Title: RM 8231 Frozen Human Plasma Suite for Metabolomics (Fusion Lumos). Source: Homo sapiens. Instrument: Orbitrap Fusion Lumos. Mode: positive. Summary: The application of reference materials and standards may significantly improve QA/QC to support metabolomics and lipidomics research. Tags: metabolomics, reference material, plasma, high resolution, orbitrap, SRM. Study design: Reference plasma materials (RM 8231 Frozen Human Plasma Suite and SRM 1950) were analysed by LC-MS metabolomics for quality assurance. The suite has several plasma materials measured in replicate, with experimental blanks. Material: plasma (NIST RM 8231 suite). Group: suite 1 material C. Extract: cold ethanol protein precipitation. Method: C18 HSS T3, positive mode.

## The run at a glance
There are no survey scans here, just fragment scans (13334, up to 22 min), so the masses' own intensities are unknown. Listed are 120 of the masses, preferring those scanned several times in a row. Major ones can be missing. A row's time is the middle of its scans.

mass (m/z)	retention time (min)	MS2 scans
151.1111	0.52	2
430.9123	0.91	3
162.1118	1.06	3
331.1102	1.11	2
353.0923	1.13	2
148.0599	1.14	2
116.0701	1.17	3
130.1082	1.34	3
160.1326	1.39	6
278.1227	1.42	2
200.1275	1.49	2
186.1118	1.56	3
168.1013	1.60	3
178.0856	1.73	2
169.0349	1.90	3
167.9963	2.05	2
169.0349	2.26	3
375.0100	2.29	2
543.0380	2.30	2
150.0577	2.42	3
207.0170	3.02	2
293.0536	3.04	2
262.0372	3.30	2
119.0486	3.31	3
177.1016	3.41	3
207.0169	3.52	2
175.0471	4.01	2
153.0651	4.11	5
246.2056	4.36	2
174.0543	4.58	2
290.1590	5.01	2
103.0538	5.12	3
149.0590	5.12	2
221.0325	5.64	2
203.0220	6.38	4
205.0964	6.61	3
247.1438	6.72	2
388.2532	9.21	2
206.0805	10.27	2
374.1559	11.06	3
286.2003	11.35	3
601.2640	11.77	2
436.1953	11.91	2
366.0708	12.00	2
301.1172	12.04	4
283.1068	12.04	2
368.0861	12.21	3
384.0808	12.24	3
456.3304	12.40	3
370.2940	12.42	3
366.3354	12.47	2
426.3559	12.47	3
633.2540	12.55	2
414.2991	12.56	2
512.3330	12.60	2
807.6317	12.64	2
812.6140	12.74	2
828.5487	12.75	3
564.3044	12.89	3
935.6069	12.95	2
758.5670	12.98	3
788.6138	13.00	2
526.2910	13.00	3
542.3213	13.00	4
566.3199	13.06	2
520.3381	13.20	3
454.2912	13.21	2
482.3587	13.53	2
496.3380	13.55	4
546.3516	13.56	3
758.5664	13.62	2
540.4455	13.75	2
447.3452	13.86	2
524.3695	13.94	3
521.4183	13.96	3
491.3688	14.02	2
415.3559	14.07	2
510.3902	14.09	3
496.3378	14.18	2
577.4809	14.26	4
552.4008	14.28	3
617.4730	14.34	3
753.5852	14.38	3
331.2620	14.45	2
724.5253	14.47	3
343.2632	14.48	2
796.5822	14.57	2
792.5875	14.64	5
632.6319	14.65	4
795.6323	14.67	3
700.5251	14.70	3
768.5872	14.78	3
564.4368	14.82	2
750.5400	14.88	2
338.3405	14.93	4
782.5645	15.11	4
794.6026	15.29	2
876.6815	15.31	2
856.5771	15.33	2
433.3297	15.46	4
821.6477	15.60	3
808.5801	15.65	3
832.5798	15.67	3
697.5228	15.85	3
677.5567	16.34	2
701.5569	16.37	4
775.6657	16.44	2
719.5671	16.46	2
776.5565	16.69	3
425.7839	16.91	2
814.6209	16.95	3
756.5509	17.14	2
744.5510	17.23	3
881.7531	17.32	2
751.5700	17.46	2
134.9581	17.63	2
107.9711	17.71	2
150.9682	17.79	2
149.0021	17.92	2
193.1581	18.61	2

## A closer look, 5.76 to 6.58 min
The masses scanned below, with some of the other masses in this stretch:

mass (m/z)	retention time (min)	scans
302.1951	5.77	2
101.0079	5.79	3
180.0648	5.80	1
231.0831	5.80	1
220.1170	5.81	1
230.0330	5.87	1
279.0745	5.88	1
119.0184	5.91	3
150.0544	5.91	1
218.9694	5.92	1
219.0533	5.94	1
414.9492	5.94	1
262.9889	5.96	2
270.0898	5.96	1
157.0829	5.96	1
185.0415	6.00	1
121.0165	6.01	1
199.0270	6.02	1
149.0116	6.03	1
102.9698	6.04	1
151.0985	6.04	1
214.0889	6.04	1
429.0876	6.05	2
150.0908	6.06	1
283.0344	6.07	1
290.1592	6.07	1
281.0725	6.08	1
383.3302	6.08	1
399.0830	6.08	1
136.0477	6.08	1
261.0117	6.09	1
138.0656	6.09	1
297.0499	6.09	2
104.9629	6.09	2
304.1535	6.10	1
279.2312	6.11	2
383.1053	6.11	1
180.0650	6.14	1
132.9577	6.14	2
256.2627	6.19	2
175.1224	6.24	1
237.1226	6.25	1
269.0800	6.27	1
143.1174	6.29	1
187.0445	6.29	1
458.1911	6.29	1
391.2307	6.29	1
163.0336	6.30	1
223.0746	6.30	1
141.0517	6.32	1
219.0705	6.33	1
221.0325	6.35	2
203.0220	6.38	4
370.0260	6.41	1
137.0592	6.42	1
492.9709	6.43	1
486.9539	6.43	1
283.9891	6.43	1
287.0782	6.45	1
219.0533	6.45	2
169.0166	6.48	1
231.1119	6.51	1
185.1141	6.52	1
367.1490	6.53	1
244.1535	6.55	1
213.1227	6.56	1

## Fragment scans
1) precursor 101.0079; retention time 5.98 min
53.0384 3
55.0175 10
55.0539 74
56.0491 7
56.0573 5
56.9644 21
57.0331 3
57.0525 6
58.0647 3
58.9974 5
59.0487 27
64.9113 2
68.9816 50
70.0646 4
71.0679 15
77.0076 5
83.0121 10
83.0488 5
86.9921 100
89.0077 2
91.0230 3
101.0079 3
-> Likely magnesium adduct ion: MgC2H5O3+. A better scan would help confirm this.

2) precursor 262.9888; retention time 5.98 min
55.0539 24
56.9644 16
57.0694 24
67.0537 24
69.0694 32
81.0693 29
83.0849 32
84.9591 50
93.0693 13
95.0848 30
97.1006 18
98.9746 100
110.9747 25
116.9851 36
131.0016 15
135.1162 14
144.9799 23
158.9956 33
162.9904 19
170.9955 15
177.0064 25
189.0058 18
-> Small ions: 57.0694 C4H9+, 55.0539 C4H7+.

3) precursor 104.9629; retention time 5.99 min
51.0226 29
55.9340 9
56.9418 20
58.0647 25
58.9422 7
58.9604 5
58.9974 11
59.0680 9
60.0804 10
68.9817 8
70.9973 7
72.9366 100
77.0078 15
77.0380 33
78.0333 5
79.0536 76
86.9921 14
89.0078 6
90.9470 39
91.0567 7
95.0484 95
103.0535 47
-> Neutral losses: CH4O to 72.9366.

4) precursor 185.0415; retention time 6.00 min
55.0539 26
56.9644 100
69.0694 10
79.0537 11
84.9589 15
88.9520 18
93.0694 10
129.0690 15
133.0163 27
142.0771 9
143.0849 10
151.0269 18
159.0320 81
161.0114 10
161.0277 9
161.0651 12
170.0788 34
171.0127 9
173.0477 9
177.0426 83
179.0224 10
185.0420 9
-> Best ion formula, uncertain: C6H10NaO5+. The call may need more than this one scan. Much of the strong signal is not assigned to this ion.

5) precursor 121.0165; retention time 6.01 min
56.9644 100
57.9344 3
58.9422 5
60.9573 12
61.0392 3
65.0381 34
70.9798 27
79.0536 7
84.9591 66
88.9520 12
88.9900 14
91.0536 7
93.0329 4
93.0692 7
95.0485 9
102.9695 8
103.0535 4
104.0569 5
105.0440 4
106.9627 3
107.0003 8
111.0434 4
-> Likely calcium adduct ion: CaC2H9O3+.

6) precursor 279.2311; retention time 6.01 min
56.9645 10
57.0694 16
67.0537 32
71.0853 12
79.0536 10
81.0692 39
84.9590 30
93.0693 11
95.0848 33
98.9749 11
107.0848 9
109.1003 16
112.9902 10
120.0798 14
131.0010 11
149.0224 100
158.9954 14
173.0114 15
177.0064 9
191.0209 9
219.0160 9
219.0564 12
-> Small ions: 109.1003 C8H13+, 107.0848 C8H11+, 95.0848 C7H11+, 93.0693 C7H9+, 81.0692 C6H9+, 79.0536 C6H7+, 71.0853 C5H11+, 67.0537 C5H7+, 57.0694 C4H9+.

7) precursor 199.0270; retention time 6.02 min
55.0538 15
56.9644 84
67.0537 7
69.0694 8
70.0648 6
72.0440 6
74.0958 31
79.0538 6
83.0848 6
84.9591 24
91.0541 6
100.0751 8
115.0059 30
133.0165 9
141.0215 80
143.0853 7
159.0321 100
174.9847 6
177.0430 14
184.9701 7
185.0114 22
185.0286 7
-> Likely calcium adduct ion: CaC7H11O4+.

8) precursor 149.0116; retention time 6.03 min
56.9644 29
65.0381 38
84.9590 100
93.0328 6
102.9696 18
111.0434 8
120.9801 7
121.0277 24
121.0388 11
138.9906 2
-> Likely iron adduct ion: FeCH9N4O+. A better scan would help confirm this.

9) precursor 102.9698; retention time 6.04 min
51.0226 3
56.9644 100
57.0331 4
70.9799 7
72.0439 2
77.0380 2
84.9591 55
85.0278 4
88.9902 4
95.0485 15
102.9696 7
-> Likely calcium adduct ion: CaCH3O3+.

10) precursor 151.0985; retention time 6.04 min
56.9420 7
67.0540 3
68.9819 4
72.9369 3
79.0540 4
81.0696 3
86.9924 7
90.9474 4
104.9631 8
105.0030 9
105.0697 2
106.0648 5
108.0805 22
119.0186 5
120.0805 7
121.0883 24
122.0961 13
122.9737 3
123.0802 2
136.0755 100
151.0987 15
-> Neutral losses: CH2O to 121.0883. Small ions: 108.0805 C7H10N+.

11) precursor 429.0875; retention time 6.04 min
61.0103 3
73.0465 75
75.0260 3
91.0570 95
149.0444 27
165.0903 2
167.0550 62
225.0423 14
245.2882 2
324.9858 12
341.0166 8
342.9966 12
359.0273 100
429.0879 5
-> Likely siloxane background ion.

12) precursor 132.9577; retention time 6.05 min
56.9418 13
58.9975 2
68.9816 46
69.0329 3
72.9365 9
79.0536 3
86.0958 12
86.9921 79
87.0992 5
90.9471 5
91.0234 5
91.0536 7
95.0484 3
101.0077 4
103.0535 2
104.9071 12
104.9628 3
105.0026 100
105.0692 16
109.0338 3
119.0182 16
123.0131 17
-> Unknown.

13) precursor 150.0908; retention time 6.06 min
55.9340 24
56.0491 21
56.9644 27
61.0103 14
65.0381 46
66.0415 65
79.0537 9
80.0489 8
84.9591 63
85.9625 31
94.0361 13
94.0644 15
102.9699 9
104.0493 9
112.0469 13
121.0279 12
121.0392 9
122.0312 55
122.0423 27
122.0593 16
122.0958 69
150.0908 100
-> Best ion formula, uncertain: C9H12NO+.

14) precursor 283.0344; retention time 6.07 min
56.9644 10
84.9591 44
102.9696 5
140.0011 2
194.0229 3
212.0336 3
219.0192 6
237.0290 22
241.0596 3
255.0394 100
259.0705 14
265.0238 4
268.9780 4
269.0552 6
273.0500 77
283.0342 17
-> Likely calcium adduct ion: CaC8H11N4O5+.

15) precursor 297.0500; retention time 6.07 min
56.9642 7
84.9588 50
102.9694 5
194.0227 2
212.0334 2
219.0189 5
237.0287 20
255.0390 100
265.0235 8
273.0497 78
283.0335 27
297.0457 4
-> Neutral losses: C2H2O to 255.0390, C2H4O2 to 237.0287.

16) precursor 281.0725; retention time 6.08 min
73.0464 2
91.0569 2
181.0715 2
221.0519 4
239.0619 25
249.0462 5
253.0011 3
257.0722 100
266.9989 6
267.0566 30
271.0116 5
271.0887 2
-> Neutral losses: C2H2O to 239.0619. Ranked ion formulas (unconfirmed): C16H13N2OS+ 0.16.

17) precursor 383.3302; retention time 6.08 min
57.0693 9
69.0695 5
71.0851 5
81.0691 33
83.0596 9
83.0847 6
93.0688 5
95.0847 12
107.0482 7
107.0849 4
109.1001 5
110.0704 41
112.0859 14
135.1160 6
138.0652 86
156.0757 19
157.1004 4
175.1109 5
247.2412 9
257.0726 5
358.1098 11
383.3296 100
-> Composition C27H43O+; not identified further. A better scan would help confirm this.

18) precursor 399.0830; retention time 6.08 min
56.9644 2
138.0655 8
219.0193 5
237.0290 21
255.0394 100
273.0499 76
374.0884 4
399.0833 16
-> Neutral losses: C6H10O5 to 237.0290. Small ions: 138.0655 C6H8N3O+.

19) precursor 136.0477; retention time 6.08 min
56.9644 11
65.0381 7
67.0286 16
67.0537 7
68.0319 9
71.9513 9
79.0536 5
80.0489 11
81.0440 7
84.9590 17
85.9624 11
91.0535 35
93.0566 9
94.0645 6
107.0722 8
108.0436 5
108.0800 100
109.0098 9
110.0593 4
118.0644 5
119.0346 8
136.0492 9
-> Composition C4H7N3NaO+; not identified further. This ion alone may not settle the call.

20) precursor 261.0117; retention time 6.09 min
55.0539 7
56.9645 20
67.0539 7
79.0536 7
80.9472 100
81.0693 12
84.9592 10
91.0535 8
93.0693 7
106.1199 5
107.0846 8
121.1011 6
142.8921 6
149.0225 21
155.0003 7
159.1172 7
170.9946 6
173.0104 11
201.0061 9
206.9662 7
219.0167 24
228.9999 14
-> Small ions: 55.0539 C4H7+.

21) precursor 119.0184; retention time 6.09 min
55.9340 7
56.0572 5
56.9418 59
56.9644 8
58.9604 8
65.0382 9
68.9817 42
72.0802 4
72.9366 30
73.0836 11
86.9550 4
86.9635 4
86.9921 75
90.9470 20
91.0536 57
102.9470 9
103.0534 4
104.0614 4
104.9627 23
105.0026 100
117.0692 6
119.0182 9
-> Likely inorganic or metal-containing ion.

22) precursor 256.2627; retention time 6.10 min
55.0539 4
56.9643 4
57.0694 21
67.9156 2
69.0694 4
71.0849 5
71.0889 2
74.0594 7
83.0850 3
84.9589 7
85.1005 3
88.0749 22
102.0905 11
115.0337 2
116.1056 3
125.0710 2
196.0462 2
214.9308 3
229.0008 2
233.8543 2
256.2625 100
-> Likely Palmitamide, CCCCCCCCCCCCCCCC(N)=O or a close isomer (C16H33NO, [M+H]+).
Structure candidates for C16H33NO [M+H]+, most likely first:
  Palmitamide, CCCCCCCCCCCCCCCC(N)=O 44%
  none of these 56%
Peak formulas, by exact mass:
  55.0539: C4H7+
  57.0694: C4H9+ (C12H25NO lost)
  69.0694: C5H9+ (C11H25NO lost)
  71.0849: C5H11+ (C11H23NO lost)
  74.0594: C3H8NO+ (C13H26 lost)
  83.0850: C6H11+ (C10H23NO lost)
  85.1005: C6H13+ (C10H21NO lost)
  88.0749: C4H10NO+ (C12H24 lost)
  102.0905: C5H12NO+ (C11H22 lost)
  116.1056: C6H14NO+ (C10H20 lost)
  256.2625: C16H34NO+ precursor

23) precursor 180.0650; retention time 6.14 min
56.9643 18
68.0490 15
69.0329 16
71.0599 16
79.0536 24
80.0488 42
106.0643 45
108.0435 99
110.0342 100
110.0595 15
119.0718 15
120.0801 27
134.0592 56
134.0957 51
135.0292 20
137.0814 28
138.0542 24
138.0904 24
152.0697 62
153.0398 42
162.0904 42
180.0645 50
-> Composition C9H10NO3+; not identified further.
Structure candidates, most likely first:
  alapyridaine, CC(C(=O)[O-])[n+]1cc(O)ccc1CO as [M+H-H2O]+ 4%
  2-[2-formyl-5-(hydroxymethyl)pyrrol-1-yl]propanoic acid, CC(C(=O)O)n1c(C=O)ccc1CO as [M+H-H2O]+ (in silico) 4%
  CC1C(=O)OCc2ccc(C=O)n21 as [M+H]+ 3%
  none of these 89%
Peak formulas, by exact mass:
  68.0490: C4H6N+ (C5H4O3 lost)
  69.0329: C4H5O+ (C5H5NO2 lost)
  79.0536: C6H7+ (C3H3NO3 lost)
  80.0488: C5H6N+ (C4H4O3 lost)
  106.0643: C7H8N+ (C2H2O3 lost)
  108.0435: C6H6NO+ (C3H4O2 lost)
  110.0595: C6H8NO+ (C3H2O2 lost)
  119.0718: C8H9N+•
  134.0592: C8H8NO+ (CH2O2 lost)
  138.0542: C7H8NO2+ (C2H2O lost)
  152.0697: C8H10NO2+ (CO lost)
  180.0645: C9H10NO3+ precursor

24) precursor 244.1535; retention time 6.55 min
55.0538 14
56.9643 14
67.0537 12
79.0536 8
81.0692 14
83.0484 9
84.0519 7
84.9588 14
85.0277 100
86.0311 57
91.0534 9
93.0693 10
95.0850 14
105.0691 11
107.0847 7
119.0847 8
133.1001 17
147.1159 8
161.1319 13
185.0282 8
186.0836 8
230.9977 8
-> Composition C12H22NO4+; not identified further.
Peak formulas, by exact mass:
  55.0538: C4H7+ (C8H15NO4 lost)
  67.0537: C5H7+ (C7H15NO4 lost)
  79.0536: C6H7+ (C6H15NO4 lost)
  81.0692: C6H9+ (C6H13NO4 lost)
  83.0484: C5H7O+ (C7H15NO3 lost)
  85.0277: C4H5O2+ (C8H17NO2 lost)
  91.0534: C7H7+
  93.0693: C7H9+ (C5H13NO4 lost)
  95.0850: C7H11+ (C5H11NO4 lost)
  105.0691: C8H9+
  107.0847: C8H11+ (C4H11NO4 lost)
  119.0847: C9H11+
  133.1001: C10H13+
  147.1159: C11H15+

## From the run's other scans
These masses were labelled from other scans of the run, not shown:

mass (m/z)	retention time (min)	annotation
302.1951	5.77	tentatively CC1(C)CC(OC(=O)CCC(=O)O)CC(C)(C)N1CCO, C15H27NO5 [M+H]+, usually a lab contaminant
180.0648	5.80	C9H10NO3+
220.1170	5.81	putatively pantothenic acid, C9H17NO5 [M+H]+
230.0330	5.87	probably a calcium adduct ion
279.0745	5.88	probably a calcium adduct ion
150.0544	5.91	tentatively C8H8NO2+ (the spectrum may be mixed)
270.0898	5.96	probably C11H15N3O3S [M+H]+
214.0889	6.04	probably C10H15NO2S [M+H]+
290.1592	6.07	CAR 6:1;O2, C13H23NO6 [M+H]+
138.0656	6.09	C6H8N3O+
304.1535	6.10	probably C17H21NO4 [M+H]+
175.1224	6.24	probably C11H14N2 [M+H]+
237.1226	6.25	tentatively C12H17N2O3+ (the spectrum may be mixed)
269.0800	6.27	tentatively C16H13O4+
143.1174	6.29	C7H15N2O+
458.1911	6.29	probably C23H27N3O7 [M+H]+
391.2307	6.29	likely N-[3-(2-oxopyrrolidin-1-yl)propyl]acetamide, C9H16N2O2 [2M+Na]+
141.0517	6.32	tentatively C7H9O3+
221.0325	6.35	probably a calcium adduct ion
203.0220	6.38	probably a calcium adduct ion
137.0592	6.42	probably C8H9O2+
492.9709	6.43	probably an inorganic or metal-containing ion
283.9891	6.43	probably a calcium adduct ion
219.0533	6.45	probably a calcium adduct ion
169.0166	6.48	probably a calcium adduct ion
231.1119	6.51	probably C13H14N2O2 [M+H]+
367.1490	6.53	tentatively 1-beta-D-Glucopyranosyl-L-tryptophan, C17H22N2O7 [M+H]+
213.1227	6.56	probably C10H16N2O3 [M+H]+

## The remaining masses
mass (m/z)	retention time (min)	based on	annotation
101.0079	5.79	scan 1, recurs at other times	probably a magnesium adduct ion (perhaps background, or a peak's tail)
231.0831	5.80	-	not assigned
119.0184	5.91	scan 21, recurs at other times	probably an inorganic or metal-containing ion (perhaps background, or a peak's tail)
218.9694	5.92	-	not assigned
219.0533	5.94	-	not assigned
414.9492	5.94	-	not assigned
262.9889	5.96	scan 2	not assigned
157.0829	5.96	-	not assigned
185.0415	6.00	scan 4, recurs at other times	tentatively C6H10NaO5+ (the spectrum may be mixed) (perhaps background, or a peak's tail)
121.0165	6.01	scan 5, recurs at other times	probably a calcium adduct ion (perhaps background, or a peak's tail)
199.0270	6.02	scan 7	probably a calcium adduct ion
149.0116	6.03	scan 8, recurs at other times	probably an iron adduct ion (perhaps background, or a peak's tail)
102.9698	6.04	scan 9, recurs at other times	probably a calcium adduct ion (perhaps background, or a peak's tail)
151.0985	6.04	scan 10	not assigned
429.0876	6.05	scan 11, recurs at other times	probably a siloxane background ion (perhaps background, or a peak's tail)
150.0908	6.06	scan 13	tentatively C9H12NO+
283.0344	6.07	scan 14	probably a calcium adduct ion
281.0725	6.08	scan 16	not assigned
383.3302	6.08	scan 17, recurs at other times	probably C27H43O+ (perhaps background, or a peak's tail)
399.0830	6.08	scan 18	not assigned
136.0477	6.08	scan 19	probably C4H7N3NaO+
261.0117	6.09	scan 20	not assigned
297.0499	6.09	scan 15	not assigned
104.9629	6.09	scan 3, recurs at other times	not assigned (perhaps background, or a peak's tail)
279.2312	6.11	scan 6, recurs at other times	not assigned (perhaps background, or a peak's tail)
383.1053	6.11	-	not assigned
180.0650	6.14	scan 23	C9H10NO3+
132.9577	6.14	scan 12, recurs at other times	not assigned (perhaps background, or a peak's tail)
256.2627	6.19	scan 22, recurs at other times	likely Palmitamide or an isomer, C16H33NO [M+H]+, usually a lab contaminant (perhaps background, or a peak's tail)
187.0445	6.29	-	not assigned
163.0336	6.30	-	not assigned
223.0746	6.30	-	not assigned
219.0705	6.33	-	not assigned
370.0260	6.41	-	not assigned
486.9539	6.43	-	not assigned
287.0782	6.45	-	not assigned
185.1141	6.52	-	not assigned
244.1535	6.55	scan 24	C12H22NO4+